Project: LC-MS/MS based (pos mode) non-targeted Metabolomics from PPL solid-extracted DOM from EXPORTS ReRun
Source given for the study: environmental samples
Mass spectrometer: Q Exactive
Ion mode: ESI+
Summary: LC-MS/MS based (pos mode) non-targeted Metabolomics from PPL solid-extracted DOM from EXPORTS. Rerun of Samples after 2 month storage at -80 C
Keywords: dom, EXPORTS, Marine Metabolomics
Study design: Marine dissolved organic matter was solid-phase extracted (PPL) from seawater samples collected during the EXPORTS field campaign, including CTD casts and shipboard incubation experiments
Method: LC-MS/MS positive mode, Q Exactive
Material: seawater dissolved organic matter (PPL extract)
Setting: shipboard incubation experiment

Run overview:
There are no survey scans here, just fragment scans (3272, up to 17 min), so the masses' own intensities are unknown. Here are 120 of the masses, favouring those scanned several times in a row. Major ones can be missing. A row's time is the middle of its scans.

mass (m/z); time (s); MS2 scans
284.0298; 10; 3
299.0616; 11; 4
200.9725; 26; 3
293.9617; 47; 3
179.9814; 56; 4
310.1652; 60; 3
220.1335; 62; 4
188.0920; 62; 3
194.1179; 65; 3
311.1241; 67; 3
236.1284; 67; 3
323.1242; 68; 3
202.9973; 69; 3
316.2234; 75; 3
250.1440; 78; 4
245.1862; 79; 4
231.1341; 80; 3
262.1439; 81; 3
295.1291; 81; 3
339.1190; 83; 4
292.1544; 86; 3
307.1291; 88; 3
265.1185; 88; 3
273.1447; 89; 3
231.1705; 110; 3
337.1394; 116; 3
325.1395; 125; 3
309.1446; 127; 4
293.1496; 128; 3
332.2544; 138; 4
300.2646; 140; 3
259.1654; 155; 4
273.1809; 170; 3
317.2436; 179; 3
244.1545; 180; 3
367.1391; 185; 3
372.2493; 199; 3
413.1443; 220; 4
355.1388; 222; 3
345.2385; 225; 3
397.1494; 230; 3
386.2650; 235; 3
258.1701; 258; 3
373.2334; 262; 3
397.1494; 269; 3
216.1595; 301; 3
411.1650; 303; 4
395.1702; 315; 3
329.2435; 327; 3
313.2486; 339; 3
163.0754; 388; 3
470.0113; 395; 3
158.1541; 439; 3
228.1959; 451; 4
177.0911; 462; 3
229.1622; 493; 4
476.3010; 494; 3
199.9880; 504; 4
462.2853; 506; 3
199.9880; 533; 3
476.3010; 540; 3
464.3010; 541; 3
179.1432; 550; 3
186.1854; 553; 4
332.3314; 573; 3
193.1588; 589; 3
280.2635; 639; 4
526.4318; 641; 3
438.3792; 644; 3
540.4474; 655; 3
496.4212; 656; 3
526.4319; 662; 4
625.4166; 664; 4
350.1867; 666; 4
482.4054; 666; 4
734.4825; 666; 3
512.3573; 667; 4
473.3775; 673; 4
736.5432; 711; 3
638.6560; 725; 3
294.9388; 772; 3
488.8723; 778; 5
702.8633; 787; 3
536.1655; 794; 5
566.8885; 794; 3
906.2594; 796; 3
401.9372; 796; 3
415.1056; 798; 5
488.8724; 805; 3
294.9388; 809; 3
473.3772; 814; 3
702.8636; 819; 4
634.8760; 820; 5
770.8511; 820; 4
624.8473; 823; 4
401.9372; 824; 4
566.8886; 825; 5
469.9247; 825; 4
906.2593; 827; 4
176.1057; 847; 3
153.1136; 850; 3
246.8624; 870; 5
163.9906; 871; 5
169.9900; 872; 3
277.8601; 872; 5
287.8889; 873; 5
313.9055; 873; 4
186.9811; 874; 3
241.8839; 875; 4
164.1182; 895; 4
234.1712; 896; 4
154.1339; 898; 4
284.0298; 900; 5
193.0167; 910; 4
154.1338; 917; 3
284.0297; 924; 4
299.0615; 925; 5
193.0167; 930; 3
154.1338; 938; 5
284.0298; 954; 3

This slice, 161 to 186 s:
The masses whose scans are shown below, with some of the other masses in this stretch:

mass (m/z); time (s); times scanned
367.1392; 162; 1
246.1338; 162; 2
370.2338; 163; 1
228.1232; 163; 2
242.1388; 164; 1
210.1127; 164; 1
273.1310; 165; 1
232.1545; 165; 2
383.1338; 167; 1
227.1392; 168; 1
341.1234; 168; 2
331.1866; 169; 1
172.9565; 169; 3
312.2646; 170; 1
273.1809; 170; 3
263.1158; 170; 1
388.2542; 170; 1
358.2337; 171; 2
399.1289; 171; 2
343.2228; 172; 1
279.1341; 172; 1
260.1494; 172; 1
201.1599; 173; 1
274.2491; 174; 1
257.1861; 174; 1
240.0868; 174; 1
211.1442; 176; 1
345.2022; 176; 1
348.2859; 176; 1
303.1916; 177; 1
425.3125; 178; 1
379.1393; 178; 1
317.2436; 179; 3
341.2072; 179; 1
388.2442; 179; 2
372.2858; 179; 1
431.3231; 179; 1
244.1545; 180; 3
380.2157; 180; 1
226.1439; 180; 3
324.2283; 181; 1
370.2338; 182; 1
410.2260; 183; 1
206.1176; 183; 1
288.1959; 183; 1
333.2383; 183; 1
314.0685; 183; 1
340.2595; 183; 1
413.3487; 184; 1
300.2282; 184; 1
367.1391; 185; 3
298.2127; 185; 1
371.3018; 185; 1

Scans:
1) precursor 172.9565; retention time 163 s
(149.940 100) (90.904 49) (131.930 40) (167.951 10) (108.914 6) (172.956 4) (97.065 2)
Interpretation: Reads as inorganic or metal-containing ion. Confidence 0.80.

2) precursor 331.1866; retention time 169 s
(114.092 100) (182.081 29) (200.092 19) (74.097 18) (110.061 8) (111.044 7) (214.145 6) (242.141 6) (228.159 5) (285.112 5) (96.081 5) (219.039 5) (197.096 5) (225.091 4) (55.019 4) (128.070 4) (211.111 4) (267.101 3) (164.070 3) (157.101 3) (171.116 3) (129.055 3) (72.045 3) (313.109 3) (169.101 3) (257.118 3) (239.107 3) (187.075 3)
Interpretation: Ion C15H27N2O6+, likely [M+H]+ of C15H26N2O6; structure open. Confidence 0.89. Likely class: Carboxylic acids and derivatives.
Peak formulas, by exact mass: 214.145: C11H20NO3+ | 200.092: C9H14NO4+ | 197.096: C14H13O+ | 182.081: C9H12NO3+ | 114.092: C6H12NO+ | 111.044: C6H7O2+ | 110.061: C6H8NO+ | 96.081: C6H10N+ | 74.097: C4H12N+

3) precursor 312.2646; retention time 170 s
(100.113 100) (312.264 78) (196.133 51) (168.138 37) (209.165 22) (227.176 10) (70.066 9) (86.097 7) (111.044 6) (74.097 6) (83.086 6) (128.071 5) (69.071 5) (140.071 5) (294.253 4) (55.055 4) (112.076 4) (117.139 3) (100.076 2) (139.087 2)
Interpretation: Tentative composition C17H34N3O2+. The call may need more than this one scan. Confidence 0.61.
Peak formulas, by exact mass: 312.264: precursor | 227.176: C12H23N2O2+ loss of C5H11N | 209.165: C12H21N2O+ | 196.133: C11H18NO2+ | 168.138: C10H18NO+ | 140.071: C7H10NO2+ | 128.071: C6H10NO2+ | 111.044: C6H7O2+ | 100.113: C6H14N+ | 86.097: C5H12N+ | 83.086: C6H11+ | 74.097: C4H12N+ | 70.066: C4H8N+ | 69.071: C5H9+

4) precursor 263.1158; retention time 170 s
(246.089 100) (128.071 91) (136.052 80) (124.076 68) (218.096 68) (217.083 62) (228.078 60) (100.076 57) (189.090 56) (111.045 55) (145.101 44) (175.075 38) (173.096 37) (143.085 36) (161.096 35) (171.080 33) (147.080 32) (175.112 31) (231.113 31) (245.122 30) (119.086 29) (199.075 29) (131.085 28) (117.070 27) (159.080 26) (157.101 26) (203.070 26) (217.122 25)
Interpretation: Mass differences fit NH3 to 246.089, CH3NO to 218.096. Fragments with one fitting formula: 161.096 C11H13O+, 128.071 C6H10NO2+, 124.076 C7H10NO+, 119.086 C9H11+, 117.070 C9H9+, 111.045 C6H7O2+, 100.076 C5H10NO+. Formula candidates: C10H20N2O4P+ 0.20. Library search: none.

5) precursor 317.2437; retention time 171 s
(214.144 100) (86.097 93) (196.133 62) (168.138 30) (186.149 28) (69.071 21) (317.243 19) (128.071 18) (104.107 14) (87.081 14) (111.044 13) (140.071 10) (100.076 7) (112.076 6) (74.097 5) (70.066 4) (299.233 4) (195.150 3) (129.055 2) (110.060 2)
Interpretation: Ion C16H33N2O4+, likely [M+H]+ of C16H32N2O4; structure open. Confidence 0.91. Likely class: Fatty Acyls.
Ranked candidates for C16H32N2O4 [M+H]+: O=C(CCCCC(=O)NCCCCCO)NCCCCCO (in silico): 15% | not listed: 85%
Peak formulas, by exact mass: 317.243: precursor | 214.144: C11H20NO3+ | 186.149: C10H20NO2+ | 168.138: C10H18NO+ | 140.071: C7H10NO2+ | 128.071: C6H10NO2+ | 112.076: C6H10NO+ | 111.044: C6H7O2+ | 104.107: C5H14NO+ | 100.076: C5H10NO+ | 87.081: C5H11O+ | 86.097: C5H12N+ | 74.097: C4H12N+ | 70.066: C4H8N+ | 69.071: C5H9+

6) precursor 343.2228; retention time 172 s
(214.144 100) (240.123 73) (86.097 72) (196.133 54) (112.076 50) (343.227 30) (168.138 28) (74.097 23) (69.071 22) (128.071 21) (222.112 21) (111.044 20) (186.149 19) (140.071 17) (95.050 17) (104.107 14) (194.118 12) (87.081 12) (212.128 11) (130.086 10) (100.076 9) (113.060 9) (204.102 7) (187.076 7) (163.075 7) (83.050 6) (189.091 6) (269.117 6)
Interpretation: Ion formula C17H31N2O5+; adduct and structure open. A better scan would help confirm this. Confidence 0.96.
Peak formulas, by exact mass: 343.227: precursor | 240.123: C12H18NO4+ | 214.144: C11H20NO3+ | 212.128: C11H18NO3+ | 196.133: C11H18NO2+ | 194.118: C11H16NO2+ | 187.076: C12H11O2+ | 186.149: C10H20NO2+ | 168.138: C10H18NO+ | 163.075: C10H11O2+ | 140.071: C7H10NO2+ | 130.086: C6H12NO2+ | 128.071: C6H10NO2+ | 113.060: C6H9O2+ | 112.076: C6H10NO+ | 111.044: C6H7O2+ | 104.107: C5H14NO+ | 100.076: C5H10NO+ | 95.050: C6H7O+ | 87.081: C5H11O+ | 86.097: C5H12N+ | 83.050: C5H7O+ | 74.097: C4H12N+ | 69.071: C5H9+

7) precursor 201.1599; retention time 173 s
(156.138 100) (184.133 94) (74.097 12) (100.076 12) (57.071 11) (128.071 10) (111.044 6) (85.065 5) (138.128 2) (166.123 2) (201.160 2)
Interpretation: Ion formula C10H21N2O2+; adduct and structure open. Confidence 1.00. Likely class: Fatty Acyls.
Peak formulas, by exact mass: 201.160: precursor | 184.133: C10H18NO2+ loss of NH3 | 156.138: C9H18NO+ loss of CH3NO | 128.071: C6H10NO2+ loss of C4H11N | 100.076: C5H10NO+ | 85.065: C5H9O+ | 74.097: C4H12N+ | 57.071: C4H9+

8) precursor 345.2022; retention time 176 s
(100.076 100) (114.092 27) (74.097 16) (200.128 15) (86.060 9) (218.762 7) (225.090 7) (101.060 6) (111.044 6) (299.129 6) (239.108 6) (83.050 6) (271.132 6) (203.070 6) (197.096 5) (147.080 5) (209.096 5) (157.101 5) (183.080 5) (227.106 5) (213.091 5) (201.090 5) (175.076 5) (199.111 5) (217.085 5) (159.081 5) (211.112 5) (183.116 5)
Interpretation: Tentative composition C16H29N2O6+. Confidence 0.56.
Peak formulas, by exact mass: 213.091: C14H13O2+ | 211.112: C15H15O+ | 200.128: C10H18NO3+ | 197.096: C14H13O+ | 183.116: C14H15+ | 183.080: C13H11O+ | 175.076: C11H11O2+ | 159.081: C11H11O+ | 157.101: C12H13+ | 147.080: C10H11O+ | 114.092: C6H12NO+ | 111.044: C6H7O2+ | 101.060: C5H9O2+ | 100.076: C5H10NO+ | 86.060: C4H8NO+ | 83.050: C5H7O+ | 74.097: C4H12N+

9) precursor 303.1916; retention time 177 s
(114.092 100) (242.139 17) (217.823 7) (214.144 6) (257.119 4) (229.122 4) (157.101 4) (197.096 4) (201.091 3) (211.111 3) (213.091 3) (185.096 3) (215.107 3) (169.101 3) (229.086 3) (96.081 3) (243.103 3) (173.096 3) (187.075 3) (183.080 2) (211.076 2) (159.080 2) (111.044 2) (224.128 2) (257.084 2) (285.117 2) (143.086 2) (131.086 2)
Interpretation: Tentative composition C14H27N2O5+. Confidence 0.70.
Peak formulas, by exact mass: 242.139: C12H20NO4+ loss of C2H7NO | 214.144: C11H20NO3+ loss of C3H7NO2 | 114.092: C6H12NO+

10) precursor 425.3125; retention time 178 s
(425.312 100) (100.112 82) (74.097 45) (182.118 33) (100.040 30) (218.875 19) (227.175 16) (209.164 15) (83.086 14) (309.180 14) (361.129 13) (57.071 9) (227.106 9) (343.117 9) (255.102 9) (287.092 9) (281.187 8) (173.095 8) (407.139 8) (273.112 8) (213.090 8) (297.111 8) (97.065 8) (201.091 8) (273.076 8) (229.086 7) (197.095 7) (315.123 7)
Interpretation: Tentative composition C22H41N4O4+. Confidence 0.53.
Peak formulas, by exact mass: 425.312: precursor | 281.187: C15H25N2O3+ | 229.086: C14H13O3+ | 227.175: C12H23N2O2+ | 227.106: C13H13N3O+• | 201.091: C13H13O2+ | 182.118: C10H16NO2+ | 100.112: C6H14N+ | 100.040: C4H6NO2+ | 97.065: C6H9O+ | 83.086: C6H11+ | 74.097: C4H12N+ | 57.071: C4H9+

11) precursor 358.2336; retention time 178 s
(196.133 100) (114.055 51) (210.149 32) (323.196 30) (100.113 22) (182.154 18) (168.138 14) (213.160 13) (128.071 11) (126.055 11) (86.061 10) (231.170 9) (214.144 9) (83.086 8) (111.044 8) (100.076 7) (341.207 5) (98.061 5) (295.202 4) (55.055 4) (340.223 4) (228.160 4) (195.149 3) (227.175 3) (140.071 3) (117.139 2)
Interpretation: Ion formula C17H32N3O5+; adduct and structure open. Confidence 1.00.
Peak formulas, by exact mass: 231.170: C11H23N2O3+ | 214.144: C11H20NO3+ | 213.160: C11H21N2O2+ | 210.149: C12H20NO2+ | 196.133: C11H18NO2+ | 182.154: C11H20NO+ | 168.138: C10H18NO+ | 128.071: C6H10NO2+ | 126.055: C6H8NO2+ | 114.055: C5H8NO2+ | 111.044: C6H7O2+ | 100.113: C6H14N+ | 100.076: C5H10NO+ | 98.061: C5H8NO+ | 86.061: C4H8NO+ | 83.086: C6H11+ | 55.055: C4H7+

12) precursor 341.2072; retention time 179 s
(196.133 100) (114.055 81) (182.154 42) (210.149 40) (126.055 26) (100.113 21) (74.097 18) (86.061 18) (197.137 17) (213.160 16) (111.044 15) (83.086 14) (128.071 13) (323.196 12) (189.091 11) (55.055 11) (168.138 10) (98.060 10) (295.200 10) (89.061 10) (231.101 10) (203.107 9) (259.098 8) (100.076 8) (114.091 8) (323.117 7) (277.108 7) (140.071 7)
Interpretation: Ion formula C17H29N2O5+; adduct and structure open. Confidence 0.99.
Peak formulas, by exact mass: 213.160: C11H21N2O2+ | 210.149: C12H20NO2+ | 196.133: C11H18NO2+ | 182.154: C11H20NO+ | 168.138: C10H18NO+ | 140.071: C7H10NO2+ | 128.071: C6H10NO2+ | 126.055: C6H8NO2+ | 114.091: C6H12NO+ | 114.055: C5H8NO2+ | 111.044: C6H7O2+ | 100.113: C6H14N+ | 100.076: C5H10NO+ | 98.060: C5H8NO+ | 86.061: C4H8NO+ | 83.086: C6H11+ | 74.097: C4H12N+ | 55.055: C4H7+

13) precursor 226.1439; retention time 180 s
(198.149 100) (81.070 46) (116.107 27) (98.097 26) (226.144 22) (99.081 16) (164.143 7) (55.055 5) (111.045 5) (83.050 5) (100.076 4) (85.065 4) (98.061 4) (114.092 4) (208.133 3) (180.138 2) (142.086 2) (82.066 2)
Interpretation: Ion formula C12H20NO3+; adduct and structure open. Confidence 1.00.
Peak formulas, by exact mass: 226.144: precursor | 198.149: C11H20NO2+ loss of CO | 164.143: C11H18N+ loss of CH2O3 | 116.107: C6H14NO+ | 111.045: C6H7O2+ | 100.076: C5H10NO+ | 99.081: C6H11O+ | 98.097: C6H12N+ | 83.050: C5H7O+ | 81.070: C6H9+ | 55.055: C4H7+

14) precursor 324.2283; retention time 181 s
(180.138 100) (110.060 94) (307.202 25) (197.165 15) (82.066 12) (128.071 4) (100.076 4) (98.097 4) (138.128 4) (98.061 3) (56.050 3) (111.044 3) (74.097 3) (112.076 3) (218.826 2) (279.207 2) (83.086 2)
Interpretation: Ion formula C17H30N3O3+; adduct and structure open. Confidence 0.97.
Peak formulas, by exact mass: 307.202: C17H27N2O3+ loss of NH3 | 197.165: C11H21N2O+ | 180.138: C11H18NO+ | 128.071: C6H10NO2+ | 110.060: C6H8NO+ | 100.076: C5H10NO+ | 98.097: C6H12N+ | 82.066: C5H8N+

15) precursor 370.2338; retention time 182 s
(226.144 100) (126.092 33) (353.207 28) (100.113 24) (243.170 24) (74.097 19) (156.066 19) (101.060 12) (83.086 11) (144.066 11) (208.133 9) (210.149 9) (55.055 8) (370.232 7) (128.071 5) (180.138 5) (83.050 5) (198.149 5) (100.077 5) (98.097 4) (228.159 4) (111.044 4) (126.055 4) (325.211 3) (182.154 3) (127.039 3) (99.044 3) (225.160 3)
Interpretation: Ion formula C18H32N3O5+; adduct and structure open. Confidence 0.91.
Peak formulas, by exact mass: 370.232: precursor | 353.207: C18H29N2O5+ loss of NH3 | 243.170: C12H23N2O3+ | 226.144: C12H20NO3+ | 210.149: C12H20NO2+ | 208.133: C12H18NO2+ | 198.149: C11H20NO2+ | 180.138: C11H18NO+ | 156.066: C7H10NO3+ | 144.066: C6H10NO3+ | 128.071: C6H10NO2+ | 126.092: C7H12NO+ | 101.060: C5H9O2+ | 100.113: C6H14N+ | 100.077: C5H10NO+ | 98.097: C6H12N+ | 83.086: C6H11+ | 83.050: C5H7O+ | 74.097: C4H12N+ | 55.055: C4H7+

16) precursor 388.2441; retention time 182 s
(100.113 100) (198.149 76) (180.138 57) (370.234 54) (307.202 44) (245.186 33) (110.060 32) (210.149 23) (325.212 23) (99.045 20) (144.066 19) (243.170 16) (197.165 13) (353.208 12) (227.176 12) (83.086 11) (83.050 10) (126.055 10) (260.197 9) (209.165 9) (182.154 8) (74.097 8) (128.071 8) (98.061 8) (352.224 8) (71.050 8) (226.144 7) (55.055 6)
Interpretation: Ion formula C18H34N3O6+; adduct and structure open. Confidence 0.95.
Peak formulas, by exact mass: 370.234: C18H32N3O5+ loss of H2O | 353.208: C18H29N2O5+ loss of H2O + NH3 | 352.224: C18H30N3O4+ loss of 2 H2O | 325.212: C17H29N2O4+ loss of CH5NO2 | 307.202: C17H27N2O3+ | 260.197: C12H26N3O3+ | 245.186: C12H25N2O3+ | 243.170: C12H23N2O3+ | 227.176: C12H23N2O2+ | 226.144: C12H20NO3+ | 210.149: C12H20NO2+ | 209.165: C12H21N2O+ | 198.149: C11H20NO2+ | 197.165: C11H21N2O+ | 182.154: C11H20NO+ | 180.138: C11H18NO+ | 144.066: C6H10NO3+ | 128.071: C6H10NO2+ | 126.055: C6H8NO2+ | 110.060: C6H8NO+ | 100.113: C6H14N+ | 99.045: C5H7O2+ | 98.061: C5H8NO+ | 83.086: C6H11+ | 83.050: C5H7O+ | 74.097: C4H12N+ | 71.050: C4H7O+ | 55.055: C4H7+

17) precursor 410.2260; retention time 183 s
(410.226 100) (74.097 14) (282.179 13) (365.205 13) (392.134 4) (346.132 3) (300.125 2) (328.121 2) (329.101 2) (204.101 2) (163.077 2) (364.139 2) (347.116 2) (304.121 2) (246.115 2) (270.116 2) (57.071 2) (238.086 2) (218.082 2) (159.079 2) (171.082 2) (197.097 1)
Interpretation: Ion formula C18H33N3NaO6+; adduct and structure open. Another ion of the same compound would help confirm this. Confidence 0.93.
Peak formulas, by exact mass: 410.226: precursor | 365.205: C17H30N2NaO5+ loss of CH3NO | 282.179: C12H25N3NaO3+ | 218.082: C12H12NO3+ | 197.097: C14H13O+ | 159.079: C9H12NaO+ | 74.097: C4H12N+ | 57.071: C4H9+

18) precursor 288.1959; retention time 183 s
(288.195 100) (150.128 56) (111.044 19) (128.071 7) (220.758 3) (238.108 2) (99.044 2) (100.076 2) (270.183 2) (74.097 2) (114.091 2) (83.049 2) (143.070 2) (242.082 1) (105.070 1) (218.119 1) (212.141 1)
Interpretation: Ion formula C18H26NO2+; adduct and structure open. Confidence 0.99.
Peak formulas, by exact mass: 288.195: precursor | 150.128: C10H16N+ | 128.071: C6H10NO2+ | 111.044: C6H7O2+

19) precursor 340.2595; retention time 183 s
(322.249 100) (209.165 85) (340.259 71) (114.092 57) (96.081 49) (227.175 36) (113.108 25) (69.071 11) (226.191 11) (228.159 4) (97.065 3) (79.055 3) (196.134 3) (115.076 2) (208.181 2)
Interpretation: Ion formula C18H34N3O3+; adduct and structure open. Confidence 0.99. Likely class: Lactams.
Peak formulas, by exact mass: 340.259: precursor | 227.175: C12H23N2O2+ | 226.191: C12H24N3O+ | 209.165: C12H21N2O+ | 114.092: C6H12NO+ | 113.108: C6H13N2+ | 96.081: C6H10N+ | 69.071: C5H9+

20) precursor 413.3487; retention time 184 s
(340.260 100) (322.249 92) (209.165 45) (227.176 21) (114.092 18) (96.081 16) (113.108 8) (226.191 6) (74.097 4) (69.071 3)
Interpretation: Formula candidates: C22H45N4O3+ 0.63. If right, neutral C22H44N4O3, [M+H]+. Under C22H45N4O3+: peaks explained: 340.260 C18H34N3O3+, 227.176 C12H23N2O2+, 226.191 C12H24N3O+, 209.165 C12H21N2O+, 114.092 C6H12NO+, 113.108 C6H13N2+, 96.081 C6H10N+. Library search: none.

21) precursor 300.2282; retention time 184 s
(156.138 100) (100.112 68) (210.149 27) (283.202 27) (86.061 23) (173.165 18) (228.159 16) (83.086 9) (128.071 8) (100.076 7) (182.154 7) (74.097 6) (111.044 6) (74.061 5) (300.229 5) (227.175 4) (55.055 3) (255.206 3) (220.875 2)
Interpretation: Ion C15H30N3O3+, likely [M+H]+ of C15H29N3O3; structure open. Confidence 0.85.
Peak formulas, by exact mass: 300.229: precursor | 283.202: C15H27N2O3+ loss of NH3 | 228.159: C12H22NO3+ loss of C3H8N2 | 210.149: C12H20NO2+ loss of C3H10N2O | 182.154: C11H20NO+ | 173.165: C9H21N2O+ | 156.138: C9H18NO+ | 128.071: C6H10NO2+ | 111.044: C6H7O2+ | 100.112: C6H14N+ | 100.076: C5H10NO+ | 86.061: C4H8NO+ | 83.086: C6H11+ | 74.097: C4H12N+ | 74.061: C3H8NO+

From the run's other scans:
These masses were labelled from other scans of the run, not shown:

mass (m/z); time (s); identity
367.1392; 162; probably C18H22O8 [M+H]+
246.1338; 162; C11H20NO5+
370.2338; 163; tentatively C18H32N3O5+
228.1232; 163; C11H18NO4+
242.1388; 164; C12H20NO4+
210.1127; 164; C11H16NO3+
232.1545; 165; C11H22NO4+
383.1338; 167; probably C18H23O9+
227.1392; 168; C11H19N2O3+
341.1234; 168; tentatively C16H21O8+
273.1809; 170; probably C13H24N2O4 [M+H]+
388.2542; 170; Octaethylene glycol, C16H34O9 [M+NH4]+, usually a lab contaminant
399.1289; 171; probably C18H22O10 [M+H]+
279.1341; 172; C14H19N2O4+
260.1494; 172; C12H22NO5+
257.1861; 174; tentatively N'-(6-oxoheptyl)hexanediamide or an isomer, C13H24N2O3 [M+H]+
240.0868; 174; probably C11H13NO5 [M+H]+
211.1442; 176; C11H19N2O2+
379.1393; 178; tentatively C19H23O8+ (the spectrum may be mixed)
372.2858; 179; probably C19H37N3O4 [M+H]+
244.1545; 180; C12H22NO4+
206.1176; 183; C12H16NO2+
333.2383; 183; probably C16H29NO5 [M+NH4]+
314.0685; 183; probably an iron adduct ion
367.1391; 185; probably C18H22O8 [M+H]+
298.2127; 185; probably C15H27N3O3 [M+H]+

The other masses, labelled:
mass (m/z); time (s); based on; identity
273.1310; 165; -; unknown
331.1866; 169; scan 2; probably C15H26N2O6 [M+H]+
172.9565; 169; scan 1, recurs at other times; probably an inorganic or metal-containing ion (perhaps background, or a peak's tail)
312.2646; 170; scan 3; tentatively C17H34N3O2+
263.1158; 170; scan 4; unknown
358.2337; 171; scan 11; C17H32N3O5+
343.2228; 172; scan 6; probably C17H31N2O5+
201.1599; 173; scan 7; C10H21N2O2+
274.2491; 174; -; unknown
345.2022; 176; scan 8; tentatively C16H29N2O6+
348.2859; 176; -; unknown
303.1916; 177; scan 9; tentatively C14H27N2O5+
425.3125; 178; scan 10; tentatively C22H41N4O4+
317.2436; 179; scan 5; probably C16H32N2O4 [M+H]+
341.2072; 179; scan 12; C17H29N2O5+
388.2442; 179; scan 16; C18H34N3O6+
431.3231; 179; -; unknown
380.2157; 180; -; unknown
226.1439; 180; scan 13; C12H20NO3+
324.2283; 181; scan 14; C17H30N3O3+
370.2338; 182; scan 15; C18H32N3O5+
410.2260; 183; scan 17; probably C18H33N3NaO6+
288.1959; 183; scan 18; C18H26NO2+
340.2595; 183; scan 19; C18H34N3O3+
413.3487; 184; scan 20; unknown
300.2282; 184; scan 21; probably C15H29N3O3 [M+H]+
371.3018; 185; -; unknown